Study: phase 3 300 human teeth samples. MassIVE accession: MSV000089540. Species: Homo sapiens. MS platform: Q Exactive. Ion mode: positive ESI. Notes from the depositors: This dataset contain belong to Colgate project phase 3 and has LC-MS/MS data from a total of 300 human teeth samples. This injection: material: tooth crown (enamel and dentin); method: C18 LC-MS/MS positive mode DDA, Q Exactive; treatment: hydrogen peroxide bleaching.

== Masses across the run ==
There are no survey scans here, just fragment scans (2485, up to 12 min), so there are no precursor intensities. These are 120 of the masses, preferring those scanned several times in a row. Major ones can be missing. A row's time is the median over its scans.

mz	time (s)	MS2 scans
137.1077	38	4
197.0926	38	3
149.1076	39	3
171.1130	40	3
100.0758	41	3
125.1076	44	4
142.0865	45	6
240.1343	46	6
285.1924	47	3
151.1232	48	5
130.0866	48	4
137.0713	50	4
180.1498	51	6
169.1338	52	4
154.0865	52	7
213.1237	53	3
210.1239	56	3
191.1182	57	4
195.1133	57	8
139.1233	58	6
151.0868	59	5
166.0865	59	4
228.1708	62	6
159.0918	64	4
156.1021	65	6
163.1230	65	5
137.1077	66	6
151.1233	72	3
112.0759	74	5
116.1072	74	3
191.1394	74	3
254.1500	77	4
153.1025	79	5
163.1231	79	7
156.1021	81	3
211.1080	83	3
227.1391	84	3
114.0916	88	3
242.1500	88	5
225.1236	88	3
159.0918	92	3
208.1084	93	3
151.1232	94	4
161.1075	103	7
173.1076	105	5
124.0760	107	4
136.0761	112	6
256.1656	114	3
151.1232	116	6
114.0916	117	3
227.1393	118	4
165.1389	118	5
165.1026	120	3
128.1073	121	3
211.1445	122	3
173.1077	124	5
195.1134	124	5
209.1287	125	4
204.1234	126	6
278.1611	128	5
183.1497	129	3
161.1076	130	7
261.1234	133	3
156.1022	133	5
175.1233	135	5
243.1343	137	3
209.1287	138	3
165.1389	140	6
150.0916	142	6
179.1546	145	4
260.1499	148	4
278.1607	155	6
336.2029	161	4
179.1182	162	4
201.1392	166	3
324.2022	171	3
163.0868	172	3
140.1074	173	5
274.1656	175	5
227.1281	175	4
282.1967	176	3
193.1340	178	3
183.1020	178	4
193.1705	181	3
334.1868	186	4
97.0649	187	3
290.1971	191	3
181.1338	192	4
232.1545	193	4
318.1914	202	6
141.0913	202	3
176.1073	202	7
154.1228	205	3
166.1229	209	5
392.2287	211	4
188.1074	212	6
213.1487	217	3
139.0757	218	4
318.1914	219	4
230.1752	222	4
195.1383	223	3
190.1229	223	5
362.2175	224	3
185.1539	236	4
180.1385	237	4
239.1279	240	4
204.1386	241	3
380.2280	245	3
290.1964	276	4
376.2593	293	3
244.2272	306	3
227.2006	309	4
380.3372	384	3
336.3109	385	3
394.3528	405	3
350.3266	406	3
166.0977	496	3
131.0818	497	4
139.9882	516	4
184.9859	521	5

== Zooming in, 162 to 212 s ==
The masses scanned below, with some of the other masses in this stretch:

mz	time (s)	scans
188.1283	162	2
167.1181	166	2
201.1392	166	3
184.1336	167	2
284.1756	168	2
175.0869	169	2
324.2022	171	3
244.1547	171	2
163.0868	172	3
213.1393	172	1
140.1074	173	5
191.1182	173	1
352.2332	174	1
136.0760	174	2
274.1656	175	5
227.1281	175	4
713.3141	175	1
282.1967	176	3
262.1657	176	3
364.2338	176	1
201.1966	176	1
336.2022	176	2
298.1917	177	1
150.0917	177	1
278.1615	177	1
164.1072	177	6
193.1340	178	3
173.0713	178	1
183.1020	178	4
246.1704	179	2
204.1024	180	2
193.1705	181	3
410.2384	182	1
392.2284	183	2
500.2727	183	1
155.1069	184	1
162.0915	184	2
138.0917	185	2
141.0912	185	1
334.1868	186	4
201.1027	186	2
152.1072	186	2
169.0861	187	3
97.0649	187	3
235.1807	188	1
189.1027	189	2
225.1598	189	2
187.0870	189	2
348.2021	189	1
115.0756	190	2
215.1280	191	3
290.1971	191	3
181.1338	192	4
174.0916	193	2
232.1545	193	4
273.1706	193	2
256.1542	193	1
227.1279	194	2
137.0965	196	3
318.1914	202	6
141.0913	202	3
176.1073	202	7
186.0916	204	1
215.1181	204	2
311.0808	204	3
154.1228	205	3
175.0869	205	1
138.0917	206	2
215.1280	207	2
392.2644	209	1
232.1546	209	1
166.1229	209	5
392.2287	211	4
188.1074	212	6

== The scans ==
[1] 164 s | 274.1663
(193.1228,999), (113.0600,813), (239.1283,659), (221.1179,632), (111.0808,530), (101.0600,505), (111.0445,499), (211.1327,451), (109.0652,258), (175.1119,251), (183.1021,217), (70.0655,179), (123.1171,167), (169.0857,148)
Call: C13H24NO5+; most likely C13H20O5 as [M+NH4]+. No structure assigned. Confidence 0.95.
Peak assignments:
m/z 101.0600 C5H9O2+ loss of C8H15NO3
m/z 109.0652 C7H9O+ loss of C6H15NO4
m/z 111.0445 C6H7O2+ loss of C7H17NO3
m/z 111.0808 C7H11O+ loss of C6H13NO4
m/z 113.0600 C6H9O2+ loss of C7H15NO3
m/z 123.1171 C9H15+ loss of C4H9NO5
m/z 169.0857 C9H13O3+ loss of C4H11NO2
m/z 175.1119 C12H15O+
m/z 183.1021 C10H15O3+ loss of C3H9NO2
m/z 193.1228 C12H17O2+
m/z 211.1327 C12H19O3+ loss of CH5NO2
m/z 221.1179 C13H17O3+ loss of 2 H2O + NH3
m/z 239.1283 C13H19O4+ loss of H2O + NH3
Structure candidates for C13H20O5 [M+NH4]+, most likely first:
37% CC1CC(C)(C2OC(=O)C(C)C(O)C2C)OC1=O
8% CC(=O)C1(C)CC2(O)CC(C)(C(C)=O)OC2(C)O1
55% none of these

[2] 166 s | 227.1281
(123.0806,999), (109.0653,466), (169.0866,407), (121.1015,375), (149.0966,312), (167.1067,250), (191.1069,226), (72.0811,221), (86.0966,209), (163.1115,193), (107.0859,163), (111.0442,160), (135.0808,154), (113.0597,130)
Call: Losses from the precursor: 2 H2O to 191.1069, C2H4O2 to 167.1067, CH2O2 + H2O to 163.1115. Small ions: 169.0866 C9H13O3+, 163.1115 C11H15O+, 149.0966 C10H13O+, 135.0808 C9H11O+, 123.0806 C8H11O+, 121.1015 C9H13+, 113.0597 C6H9O2+, 111.0442 C6H7O2+, 109.0653 C7H9O+, 107.0859 C8H11+, 86.0966 C5H12N+, 72.0811 C4H10N+. Possible markers: 86.0966 (leucine or isoleucine immonium).

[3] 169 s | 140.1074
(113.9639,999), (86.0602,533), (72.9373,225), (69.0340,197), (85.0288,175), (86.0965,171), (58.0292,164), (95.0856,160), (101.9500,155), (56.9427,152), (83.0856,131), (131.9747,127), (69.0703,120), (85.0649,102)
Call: Tentative composition C8H14NO+. Much of the strong signal is not assigned to this ion.

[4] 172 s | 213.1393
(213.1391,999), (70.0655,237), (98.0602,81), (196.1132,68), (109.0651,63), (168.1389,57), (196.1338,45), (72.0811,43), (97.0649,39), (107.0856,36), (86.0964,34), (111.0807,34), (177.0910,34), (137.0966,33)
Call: Tentative composition C14H17N2+. A better scan would help confirm this.

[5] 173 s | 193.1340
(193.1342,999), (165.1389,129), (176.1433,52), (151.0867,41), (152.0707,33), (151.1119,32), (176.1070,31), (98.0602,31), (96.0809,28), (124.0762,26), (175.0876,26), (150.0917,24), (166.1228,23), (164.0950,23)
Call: Tentative composition C11H17N2O+. Confidence 0.52.
Peak assignments:
m/z 96.0809 C6H10N+ loss of C5H7NO
m/z 98.0602 C5H8NO+ loss of C6H9N
m/z 124.0762 C7H10NO+ loss of C4H7N
m/z 150.0917 C9H12NO+ loss of C2H5N
m/z 151.0867 C8H11N2O+ loss of C3H6
m/z 151.1119 C10H15O+ loss of CH2N2
m/z 164.0950 C9H12N2O+•
m/z 165.1389 C10H17N2+ loss of CO
m/z 166.1228 C10H16NO+ loss of HCN
m/z 176.1070 C11H14NO+ loss of NH3
m/z 193.1342 precursor

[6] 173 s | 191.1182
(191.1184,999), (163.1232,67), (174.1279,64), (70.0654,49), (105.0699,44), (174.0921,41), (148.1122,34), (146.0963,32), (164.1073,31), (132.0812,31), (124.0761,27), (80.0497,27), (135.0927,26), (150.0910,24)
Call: Tentative composition C11H15N2O+. Confidence 0.89.
Peak assignments:
m/z 70.0654 C4H8N+ loss of C7H7NO
m/z 80.0497 C5H6N+ loss of C6H9NO
m/z 105.0699 C8H9+ loss of C3H6N2O
m/z 124.0761 C7H10NO+ loss of C4H5N
m/z 132.0812 C9H10N+ loss of C2H5NO
m/z 135.0927 C8H11N2+ loss of C3H4O
m/z 146.0963 C10H12N+ loss of CH3NO
m/z 148.1122 C10H14N+ loss of HNCO
m/z 150.0910 C9H12NO+ loss of C2H3N
m/z 163.1232 C10H15N2+ loss of CO
m/z 164.1073 C10H14NO+ loss of HCN
m/z 174.0921 C11H12NO+ loss of NH3
m/z 191.1184 precursor

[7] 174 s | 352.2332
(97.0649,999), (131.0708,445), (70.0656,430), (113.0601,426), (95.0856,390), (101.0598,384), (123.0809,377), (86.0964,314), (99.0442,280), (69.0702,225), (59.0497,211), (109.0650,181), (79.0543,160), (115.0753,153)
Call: Composition C16H34NO7+; not identified further. Confidence 0.96.
Peak assignments:
m/z 59.0497 C3H7O+
m/z 69.0702 C5H9+
m/z 79.0543 C6H7+
m/z 95.0856 C7H11+
m/z 97.0649 C6H9O+
m/z 99.0442 C5H7O2+
m/z 101.0598 C5H9O2+
m/z 109.0650 C7H9O+
m/z 113.0601 C6H9O2+
m/z 115.0753 C6H11O2+
m/z 123.0809 C8H11O+
m/z 131.0708 C6H11O3+

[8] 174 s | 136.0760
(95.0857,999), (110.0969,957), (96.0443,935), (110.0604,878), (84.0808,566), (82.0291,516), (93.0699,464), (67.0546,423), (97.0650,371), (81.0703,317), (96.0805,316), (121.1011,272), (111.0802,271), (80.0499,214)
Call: Tentative composition C8H10NO+. Confidence 0.55.
Peak assignments:
m/z 67.0546 C5H7+ loss of C3H3NO
m/z 80.0499 C5H6N+ loss of C3H4O
m/z 81.0703 C6H9+ loss of C2HNO
m/z 82.0291 C4H4NO+ loss of C4H6
m/z 93.0699 C7H9+ loss of HNCO
m/z 96.0443 C5H6NO+ loss of C3H4
m/z 97.0650 C6H9O+ loss of C2HN
m/z 110.0604 C6H8NO+ loss of C2H2

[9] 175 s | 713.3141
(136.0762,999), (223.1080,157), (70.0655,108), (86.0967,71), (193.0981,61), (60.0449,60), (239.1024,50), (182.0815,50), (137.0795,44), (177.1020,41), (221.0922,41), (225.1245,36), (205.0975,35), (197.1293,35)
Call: Composition C34H45N6O11+; not identified further. Confidence 0.99. Likely class: Polypeptides.
Peak assignments:
m/z 60.0449 C2H6NO+
m/z 70.0655 C4H8N+
m/z 86.0967 C5H12N+
m/z 136.0762 C8H10NO+
m/z 177.1020 C10H13N2O+
m/z 182.0815 C9H12NO3+
m/z 193.0981 C10H13N2O2+
m/z 221.0922 C11H13N2O3+
m/z 223.1080 C11H15N2O3+
m/z 239.1024 C11H15N2O4+

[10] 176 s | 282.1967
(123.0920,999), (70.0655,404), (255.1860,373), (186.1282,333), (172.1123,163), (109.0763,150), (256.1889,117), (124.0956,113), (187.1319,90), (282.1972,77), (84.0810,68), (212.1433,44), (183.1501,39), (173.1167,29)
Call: Composition C18H24N3+; not identified further. Confidence 0.96.
Peak assignments:
m/z 70.0655 C4H8N+
m/z 84.0810 C5H10N+ loss of C13H14N2
m/z 109.0763 C6H9N2+ loss of C12H15N
m/z 123.0920 C7H11N2+ loss of C11H13N
m/z 172.1123 C12H14N+ loss of C6H10N2
m/z 186.1282 C13H16N+ loss of C5H8N2
m/z 212.1433 C15H18N+ loss of C3H6N2
m/z 255.1860 C17H23N2+ loss of HCN
m/z 282.1972 precursor

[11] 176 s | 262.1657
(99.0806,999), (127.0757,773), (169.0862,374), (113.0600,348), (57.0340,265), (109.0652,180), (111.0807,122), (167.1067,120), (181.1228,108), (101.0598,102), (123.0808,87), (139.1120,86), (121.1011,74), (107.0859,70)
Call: C12H24NO5+; most likely C12H20O5 as [M+NH4]+. No structure assigned. Confidence 0.96.
Peak assignments:
m/z 57.0340 C3H5O+
m/z 99.0806 C6H11O+ loss of C6H13NO4
m/z 101.0598 C5H9O2+ loss of C7H15NO3
m/z 107.0859 C8H11+
m/z 109.0652 C7H9O+
m/z 111.0807 C7H11O+ loss of C5H13NO4
m/z 113.0600 C6H9O2+ loss of C6H15NO3
m/z 121.1011 C9H13+
m/z 123.0808 C8H11O+
m/z 127.0757 C7H11O2+ loss of C5H13NO3
m/z 139.1120 C9H15O+ loss of C3H9NO4
m/z 167.1067 C10H15O2+
m/z 169.0862 C9H13O3+
m/z 181.1228 C11H17O2+

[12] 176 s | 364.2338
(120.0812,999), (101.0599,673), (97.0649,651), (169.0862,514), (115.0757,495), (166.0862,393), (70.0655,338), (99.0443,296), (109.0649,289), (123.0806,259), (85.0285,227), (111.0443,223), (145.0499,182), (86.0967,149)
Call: Composition C17H34NO7+; not identified further. Confidence 0.96.
Peak assignments:
m/z 85.0285 C4H5O2+
m/z 97.0649 C6H9O+
m/z 99.0443 C5H7O2+
m/z 101.0599 C5H9O2+
m/z 109.0649 C7H9O+
m/z 111.0443 C6H7O2+
m/z 115.0757 C6H11O2+
m/z 123.0806 C8H11O+
m/z 145.0499 C6H9O4+
m/z 166.0862 C9H12NO2+
m/z 169.0862 C9H13O3+

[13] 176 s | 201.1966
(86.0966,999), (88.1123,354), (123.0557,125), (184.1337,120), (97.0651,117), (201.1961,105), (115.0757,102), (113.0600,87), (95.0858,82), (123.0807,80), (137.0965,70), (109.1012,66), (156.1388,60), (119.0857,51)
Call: Tentative composition C11H25N2O+. This spectrum alone may not be enough to confirm it. Confidence 0.62.
Peak assignments:
m/z 86.0966 C5H12N+ loss of C6H13NO
m/z 88.1123 C5H14N+ loss of C6H11NO
m/z 95.0858 C7H11+
m/z 97.0651 C6H9O+
m/z 109.1012 C8H13+
m/z 156.1388 C9H18NO+ loss of C2H7N
m/z 201.1961 precursor

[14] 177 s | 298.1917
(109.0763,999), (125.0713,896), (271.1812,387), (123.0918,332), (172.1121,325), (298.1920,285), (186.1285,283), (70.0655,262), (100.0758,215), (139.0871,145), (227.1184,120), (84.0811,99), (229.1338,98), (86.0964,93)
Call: Tentative composition C18H24N3O+. This ion alone may not settle the call. Confidence 0.75.
Peak assignments:
m/z 70.0655 C4H8N+
m/z 84.0811 C5H10N+
m/z 86.0964 C5H12N+
m/z 100.0758 C5H10NO+ loss of C13H14N2
m/z 109.0763 C6H9N2+ loss of C12H15NO
m/z 123.0918 C7H11N2+ loss of C11H13NO
m/z 125.0713 C6H9N2O+ loss of C12H15N
m/z 139.0871 C7H11N2O+ loss of C11H13N
m/z 172.1121 C12H14N+ loss of C6H10N2O
m/z 186.1285 C13H16N+ loss of C5H8N2O
m/z 227.1184 C14H15N2O+ loss of C4H9N
m/z 229.1338 C14H17N2O+ loss of C4H7N
m/z 271.1812 C17H23N2O+ loss of HCN
m/z 298.1920 precursor

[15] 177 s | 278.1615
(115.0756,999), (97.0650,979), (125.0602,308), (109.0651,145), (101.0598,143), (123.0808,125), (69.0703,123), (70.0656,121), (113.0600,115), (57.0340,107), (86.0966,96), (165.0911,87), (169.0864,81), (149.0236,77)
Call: Small ions: 115.0756 C6H11O2+, 113.0600 C6H9O2+, 101.0598 C5H9O2+, 97.0650 C6H9O+, 86.0966 C5H12N+, 70.0656 C4H8N+, 69.0703 C5H9+, 57.0340 C3H5O+.

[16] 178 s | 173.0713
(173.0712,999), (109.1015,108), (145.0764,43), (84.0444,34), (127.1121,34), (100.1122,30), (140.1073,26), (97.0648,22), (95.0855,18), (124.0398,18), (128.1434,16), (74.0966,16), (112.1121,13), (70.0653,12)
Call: Losses from the precursor: CO to 145.0764. Small ions: 145.0764 C9H9N2+, 109.1015 C8H13+, 97.0648 C6H9O+, 95.0855 C7H11+.

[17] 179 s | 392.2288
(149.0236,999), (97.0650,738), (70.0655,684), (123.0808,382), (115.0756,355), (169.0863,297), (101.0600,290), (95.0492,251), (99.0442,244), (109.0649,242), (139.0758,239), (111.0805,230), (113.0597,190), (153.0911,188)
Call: Composition C18H34NO8+; not identified further. Confidence 0.99.
Peak assignments:
m/z 95.0492 C6H7O+
m/z 97.0650 C6H9O+
m/z 99.0442 C5H7O2+
m/z 101.0600 C5H9O2+
m/z 109.0649 C7H9O+
m/z 111.0805 C7H11O+
m/z 113.0597 C6H9O2+
m/z 115.0756 C6H11O2+
m/z 123.0808 C8H11O+
m/z 139.0758 C8H11O2+
m/z 149.0236 C8H5O3+
m/z 153.0911 C9H13O2+
m/z 169.0863 C9H13O3+

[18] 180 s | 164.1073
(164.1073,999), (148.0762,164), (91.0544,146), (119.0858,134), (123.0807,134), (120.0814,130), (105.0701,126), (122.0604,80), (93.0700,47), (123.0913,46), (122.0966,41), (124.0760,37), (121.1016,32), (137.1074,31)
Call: Composition C10H14NO+; not identified further. Confidence 1.00.
Peak assignments:
m/z 91.0544 C7H7+ loss of C3H7NO
m/z 93.0700 C7H9+ loss of C3H5NO
m/z 105.0701 C8H9+ loss of C2H5NO
m/z 119.0858 C9H11+ loss of CH3NO
m/z 120.0814 C8H10N+ loss of C2H4O
m/z 121.1016 C9H13+ loss of HNCO
m/z 122.0604 C7H8NO+ loss of C3H6
m/z 122.0966 C8H12N+ loss of C2H2O
m/z 123.0807 C8H11O+ loss of C2H3N
m/z 124.0760 C7H10NO+ loss of C3H4
m/z 148.0762 C9H10NO+ loss of CH4
m/z 164.1073 precursor

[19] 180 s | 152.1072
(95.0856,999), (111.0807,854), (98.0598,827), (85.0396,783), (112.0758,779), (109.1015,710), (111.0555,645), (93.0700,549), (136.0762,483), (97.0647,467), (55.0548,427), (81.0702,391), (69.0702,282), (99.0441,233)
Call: Composition C9H14NO+; not identified further. Confidence 0.91.
Peak assignments:
m/z 55.0548 C4H7+ loss of C5H7NO
m/z 69.0702 C5H9+ loss of C4H5NO
m/z 81.0702 C6H9+ loss of C3H5NO
m/z 93.0700 C7H9+ loss of C2H5NO
m/z 95.0856 C7H11+ loss of C2H3NO
m/z 97.0647 C6H9O+ loss of C3H5N
m/z 98.0598 C5H8NO+ loss of C4H6
m/z 109.1015 C8H13+ loss of HNCO
m/z 111.0807 C7H11O+ loss of C2H3N
m/z 112.0758 C6H10NO+ loss of C3H4
m/z 136.0762 C8H10NO+ loss of CH4

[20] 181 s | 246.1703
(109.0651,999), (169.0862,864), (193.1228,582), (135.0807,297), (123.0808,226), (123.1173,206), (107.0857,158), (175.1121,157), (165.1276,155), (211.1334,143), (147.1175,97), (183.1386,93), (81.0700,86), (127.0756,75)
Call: Composition C12H24NO4+; not identified further. Confidence 1.00.
Peak assignments:
m/z 81.0700 C6H9+ loss of C6H15NO4
m/z 107.0857 C8H11+
m/z 109.0651 C7H9O+
m/z 123.0808 C8H11O+
m/z 123.1173 C9H15+ loss of C3H9NO4
m/z 127.0756 C7H11O2+ loss of C5H13NO2
m/z 135.0807 C9H11O+
m/z 147.1175 C11H15+
m/z 165.1276 C11H17O+
m/z 169.0862 C9H13O3+
m/z 175.1121 C12H15O+
m/z 183.1386 C11H19O2+ loss of CH5NO2
m/z 193.1228 C12H17O2+ loss of 2 H2O + NH3
m/z 211.1334 C12H19O3+ loss of H2O + NH3

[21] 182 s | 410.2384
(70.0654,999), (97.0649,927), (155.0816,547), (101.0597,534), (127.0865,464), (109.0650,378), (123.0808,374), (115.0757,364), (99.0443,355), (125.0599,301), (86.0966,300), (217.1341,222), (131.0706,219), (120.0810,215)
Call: Composition C18H36NO9+; not identified further. Confidence 0.91.
Peak assignments:
m/z 97.0649 C6H9O+
m/z 99.0443 C5H7O2+
m/z 101.0597 C5H9O2+
m/z 109.0650 C7H9O+
m/z 115.0757 C6H11O2+
m/z 123.0808 C8H11O+
m/z 125.0599 C7H9O2+
m/z 131.0706 C6H11O3+

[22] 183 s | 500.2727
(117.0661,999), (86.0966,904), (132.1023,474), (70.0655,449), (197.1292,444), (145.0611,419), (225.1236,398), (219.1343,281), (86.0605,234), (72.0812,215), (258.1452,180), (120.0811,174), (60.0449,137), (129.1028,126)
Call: C22H38N5O8+; most likely C22H37N5O8 as [M+H]+. No structure assigned. Confidence 0.94. Likely class: Polypeptides.
Peak assignments:
m/z 60.0449 C2H6NO+
m/z 70.0655 C4H8N+
m/z 72.0812 C4H10N+
m/z 86.0605 C4H8NO+
m/z 86.0966 C5H12N+
m/z 117.0661 C4H9N2O2+
m/z 120.0811 C8H10N+
m/z 129.1028 C6H13N2O+
m/z 132.1023 C6H14NO2+
m/z 145.0611 C5H9N2O3+
m/z 197.1292 C10H17N2O2+
m/z 219.1343 C9H19N2O4+
m/z 225.1236 C11H17N2O3+
m/z 258.1452 C11H20N3O4+

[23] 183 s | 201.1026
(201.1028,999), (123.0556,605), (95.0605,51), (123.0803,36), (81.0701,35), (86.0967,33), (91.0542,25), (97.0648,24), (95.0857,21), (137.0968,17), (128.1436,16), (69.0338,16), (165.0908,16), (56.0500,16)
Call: C12H13N2O+; most likely C12H12N2O as [M+H]+. No structure assigned. Confidence 0.85.
Peak assignments:
m/z 81.0701 C6H9+ loss of C6H4N2O
m/z 91.0542 C7H7+ loss of C5H6N2O
m/z 95.0605 C5H7N2+ loss of C7H6O
m/z 97.0648 C6H9O+ loss of C6H4N2
m/z 123.0556 C6H7N2O+ loss of C6H6
m/z 123.0803 C8H11O+ loss of C4H2N2
m/z 201.1028 precursor

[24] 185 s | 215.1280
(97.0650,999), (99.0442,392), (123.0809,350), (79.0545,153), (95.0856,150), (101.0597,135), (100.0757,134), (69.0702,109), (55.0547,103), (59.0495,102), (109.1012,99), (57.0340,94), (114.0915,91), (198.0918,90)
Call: C11H19O4+; most likely C11H18O4 as [M+H]+. No structure assigned. Confidence 0.92.
Peak assignments:
m/z 55.0547 C4H7+ loss of C7H12O4
m/z 57.0340 C3H5O+ loss of C8H14O3
m/z 59.0495 C3H7O+ loss of C8H12O3
m/z 69.0702 C5H9+ loss of C6H10O4
m/z 79.0545 C6H7+ loss of C5H12O4
m/z 95.0856 C7H11+ loss of C4H8O4
m/z 97.0650 C6H9O+ loss of C5H10O3
m/z 99.0442 C5H7O2+ loss of C6H12O2
m/z 101.0597 C5H9O2+ loss of C6H10O2
m/z 109.1012 C8H13+ loss of C3H6O4
m/z 123.0809 C8H11O+ loss of C3H8O3

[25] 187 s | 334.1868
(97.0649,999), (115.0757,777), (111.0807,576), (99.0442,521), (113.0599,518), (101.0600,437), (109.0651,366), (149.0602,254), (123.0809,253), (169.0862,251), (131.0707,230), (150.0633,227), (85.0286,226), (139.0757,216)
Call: C15H28NO7+; most likely C15H24O7 as [M+NH4]+. No structure assigned. Confidence 0.95.
Peak assignments:
m/z 85.0286 C4H5O2+
m/z 97.0649 C6H9O+
m/z 99.0442 C5H7O2+
m/z 101.0600 C5H9O2+
m/z 109.0651 C7H9O+
m/z 111.0807 C7H11O+
m/z 113.0599 C6H9O2+
m/z 115.0757 C6H11O2+
m/z 123.0809 C8H11O+
m/z 131.0707 C6H11O3+
m/z 139.0757 C8H11O2+ loss of C7H17NO5
m/z 149.0602 C9H9O2+
m/z 169.0862 C9H13O3+ loss of C6H15NO4

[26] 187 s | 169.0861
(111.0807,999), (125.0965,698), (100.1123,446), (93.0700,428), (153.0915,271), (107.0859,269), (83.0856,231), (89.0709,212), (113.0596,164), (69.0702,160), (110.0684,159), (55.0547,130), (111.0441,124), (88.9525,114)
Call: Composition C9H13O3+; not identified further. Confidence 1.00.
Peak assignments:
m/z 55.0547 C4H7+ loss of C5H6O3
m/z 69.0702 C5H9+ loss of C4H4O3
m/z 83.0856 C6H11+ loss of C3H2O3
m/z 93.0700 C7H9+ loss of C2H4O3
m/z 107.0859 C8H11+ loss of CH2O3
m/z 111.0441 C6H7O2+ loss of C3H6O
m/z 111.0807 C7H11O+ loss of C2H2O2
m/z 113.0596 C6H9O2+ loss of C3H4O
m/z 125.0965 C8H13O+ loss of CO2

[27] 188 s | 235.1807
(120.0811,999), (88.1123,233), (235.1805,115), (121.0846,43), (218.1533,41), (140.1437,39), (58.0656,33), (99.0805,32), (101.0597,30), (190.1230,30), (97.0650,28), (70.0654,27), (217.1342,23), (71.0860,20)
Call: C14H23N2O+; most likely C14H22N2O as [M+H]+. No structure assigned. Confidence 0.89. Likely class: Carboxylic acids and derivatives.
Peak assignments:
m/z 88.1123 C5H14N+ loss of C9H9NO
m/z 120.0811 C8H10N+ loss of C6H13NO
m/z 218.1533 C14H20NO+ loss of NH3
m/z 235.1805 precursor

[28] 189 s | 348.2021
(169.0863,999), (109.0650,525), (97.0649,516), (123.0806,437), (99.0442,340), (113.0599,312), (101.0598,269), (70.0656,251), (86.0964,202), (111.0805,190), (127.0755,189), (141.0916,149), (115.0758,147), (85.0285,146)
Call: Composition C16H30NO7+; not identified further. Confidence 0.98.
Peak assignments:
m/z 85.0285 C4H5O2+
m/z 97.0649 C6H9O+
m/z 99.0442 C5H7O2+
m/z 101.0598 C5H9O2+
m/z 109.0650 C7H9O+
m/z 111.0805 C7H11O+
m/z 113.0599 C6H9O2+
m/z 115.0758 C6H11O2+
m/z 123.0806 C8H11O+
m/z 127.0755 C7H11O2+
m/z 141.0916 C8H13O2+
m/z 169.0863 C9H13O3+ loss of C7H17NO4

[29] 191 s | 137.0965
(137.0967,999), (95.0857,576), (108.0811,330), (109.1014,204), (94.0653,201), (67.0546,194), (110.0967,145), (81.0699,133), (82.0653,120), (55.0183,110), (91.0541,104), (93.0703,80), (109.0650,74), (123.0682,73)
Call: Composition C9H13O+; not identified further. Confidence 0.96.
Peak assignments:
m/z 55.0183 C3H3O+ loss of C6H10
m/z 67.0546 C5H7+ loss of C4H6O
m/z 81.0699 C6H9+ loss of C3H4O
m/z 91.0541 C7H7+ loss of C2H6O
m/z 93.0703 C7H9+ loss of C2H4O
m/z 95.0857 C7H11+ loss of C2H2O
m/z 109.0650 C7H9O+ loss of C2H4
m/z 109.1014 C8H13+ loss of CO
m/z 137.0967 precursor

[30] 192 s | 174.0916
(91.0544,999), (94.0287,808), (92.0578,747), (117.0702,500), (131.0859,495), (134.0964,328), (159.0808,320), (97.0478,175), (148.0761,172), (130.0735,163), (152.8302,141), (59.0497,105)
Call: Composition C11H12NO+; not identified further. Confidence 0.98.
Peak assignments:
m/z 59.0497 C3H7O+ loss of C8H5N
m/z 91.0544 C7H7+ loss of C4H5NO
m/z 94.0287 C5H4NO+ loss of C6H8
m/z 117.0702 C9H9+ loss of C2H3NO
m/z 131.0859 C10H11+ loss of HNCO
m/z 148.0761 C9H10NO+ loss of C2H2

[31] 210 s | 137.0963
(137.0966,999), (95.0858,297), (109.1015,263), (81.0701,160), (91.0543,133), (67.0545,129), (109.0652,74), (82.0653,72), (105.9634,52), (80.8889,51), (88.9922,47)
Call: Composition C9H13O+; not identified further. Confidence 1.00.
Peak assignments:
m/z 67.0545 C5H7+ loss of C4H6O
m/z 81.0701 C6H9+ loss of C3H4O
m/z 91.0543 C7H7+ loss of C2H6O
m/z 95.0858 C7H11+ loss of C2H2O
m/z 109.0652 C7H9O+ loss of C2H4
m/z 109.1015 C8H13+ loss of CO
m/z 137.0966 precursor
Structure candidates for C9H12O [M+H]+, most likely first:
5% 4-Ethyl-2-methylphenol, CCc1ccc(O)c(C)c1
4% 2-Ethyl-6-methylphenol, CCc1cccc(C)c1O
4% Cc1ccc(C(C)O)cc1
3% 2-Ethyl-4-methylphenol, CCc1cc(C)ccc1O
84% none of these

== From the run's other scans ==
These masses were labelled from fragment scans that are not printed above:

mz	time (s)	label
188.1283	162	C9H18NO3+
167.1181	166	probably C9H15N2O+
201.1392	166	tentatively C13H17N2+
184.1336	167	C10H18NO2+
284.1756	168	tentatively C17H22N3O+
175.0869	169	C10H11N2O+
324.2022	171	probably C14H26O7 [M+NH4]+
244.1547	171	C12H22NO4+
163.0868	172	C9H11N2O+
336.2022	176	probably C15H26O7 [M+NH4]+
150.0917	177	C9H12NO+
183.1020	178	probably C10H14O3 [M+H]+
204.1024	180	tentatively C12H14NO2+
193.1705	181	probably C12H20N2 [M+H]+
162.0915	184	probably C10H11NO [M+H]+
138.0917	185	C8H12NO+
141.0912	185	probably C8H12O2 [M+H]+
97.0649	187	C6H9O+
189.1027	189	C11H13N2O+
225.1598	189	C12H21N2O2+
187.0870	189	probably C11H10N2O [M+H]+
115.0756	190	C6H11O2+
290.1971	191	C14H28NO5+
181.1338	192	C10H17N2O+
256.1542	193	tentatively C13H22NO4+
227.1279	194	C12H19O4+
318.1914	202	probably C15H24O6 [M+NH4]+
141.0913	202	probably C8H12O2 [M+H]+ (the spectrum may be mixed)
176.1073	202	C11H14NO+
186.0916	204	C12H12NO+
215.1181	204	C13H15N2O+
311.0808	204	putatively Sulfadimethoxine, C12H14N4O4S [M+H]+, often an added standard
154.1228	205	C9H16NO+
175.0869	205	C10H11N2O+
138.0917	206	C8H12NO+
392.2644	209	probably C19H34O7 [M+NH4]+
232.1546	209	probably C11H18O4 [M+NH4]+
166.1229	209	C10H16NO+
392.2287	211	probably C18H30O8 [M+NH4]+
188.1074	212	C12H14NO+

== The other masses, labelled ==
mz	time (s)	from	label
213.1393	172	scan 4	tentatively C14H17N2+
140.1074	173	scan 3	tentatively C8H14NO+ (the spectrum may be mixed)
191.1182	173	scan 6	tentatively C11H15N2O+
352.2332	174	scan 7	C16H34NO7+
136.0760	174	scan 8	tentatively C8H10NO+
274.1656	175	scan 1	probably C13H20O5 [M+NH4]+
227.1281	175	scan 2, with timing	probably [M+H-H2O]+ of the molecule that gives 262.1657 (C12H20O5)
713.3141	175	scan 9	C34H45N6O11+
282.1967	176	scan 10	C18H24N3+
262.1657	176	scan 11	probably C12H20O5 [M+NH4]+
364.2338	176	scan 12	C17H34NO7+
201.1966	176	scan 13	tentatively C11H25N2O+
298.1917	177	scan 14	tentatively C18H24N3O+
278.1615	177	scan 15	unlabelled
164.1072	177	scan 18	C10H14NO+
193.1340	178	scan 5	tentatively C11H17N2O+
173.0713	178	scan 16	unlabelled
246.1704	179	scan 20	C12H24NO4+
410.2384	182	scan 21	C18H36NO9+
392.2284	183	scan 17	C18H34NO8+
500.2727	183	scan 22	probably C22H37N5O8 [M+H]+
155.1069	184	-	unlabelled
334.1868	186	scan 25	probably C15H24O7 [M+NH4]+
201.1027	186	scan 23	probably C12H12N2O [M+H]+
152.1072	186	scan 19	C9H14NO+
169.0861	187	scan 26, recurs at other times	C9H13O3+ (perhaps background, or a peak's tail)
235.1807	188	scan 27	probably C14H22N2O [M+H]+
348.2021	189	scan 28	C16H30NO7+
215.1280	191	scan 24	probably C11H18O4 [M+H]+
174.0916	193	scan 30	C11H12NO+
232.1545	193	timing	probably [M+NH4]+ of the molecule that gives 215.1280 (C11H18O4)
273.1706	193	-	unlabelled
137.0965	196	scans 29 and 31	C9H13O+
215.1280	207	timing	probably [M+H]+ of the molecule that gives 232.1546 (C11H18O4)

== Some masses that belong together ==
- At 176 s, 2 masses probably come from one molecule, C12H20O5: 262.1657 [M+NH4]+ and 227.1281 [M+H-H2O]+.
- At 191 s, 2 masses probably come from one molecule, C11H18O4: 215.1280 [M+H]+ and 232.1545 [M+NH4]+.
- At 209 s, 2 masses probably come from one molecule, C11H18O4: 232.1546 [M+NH4]+ and 215.1280 [M+H]+.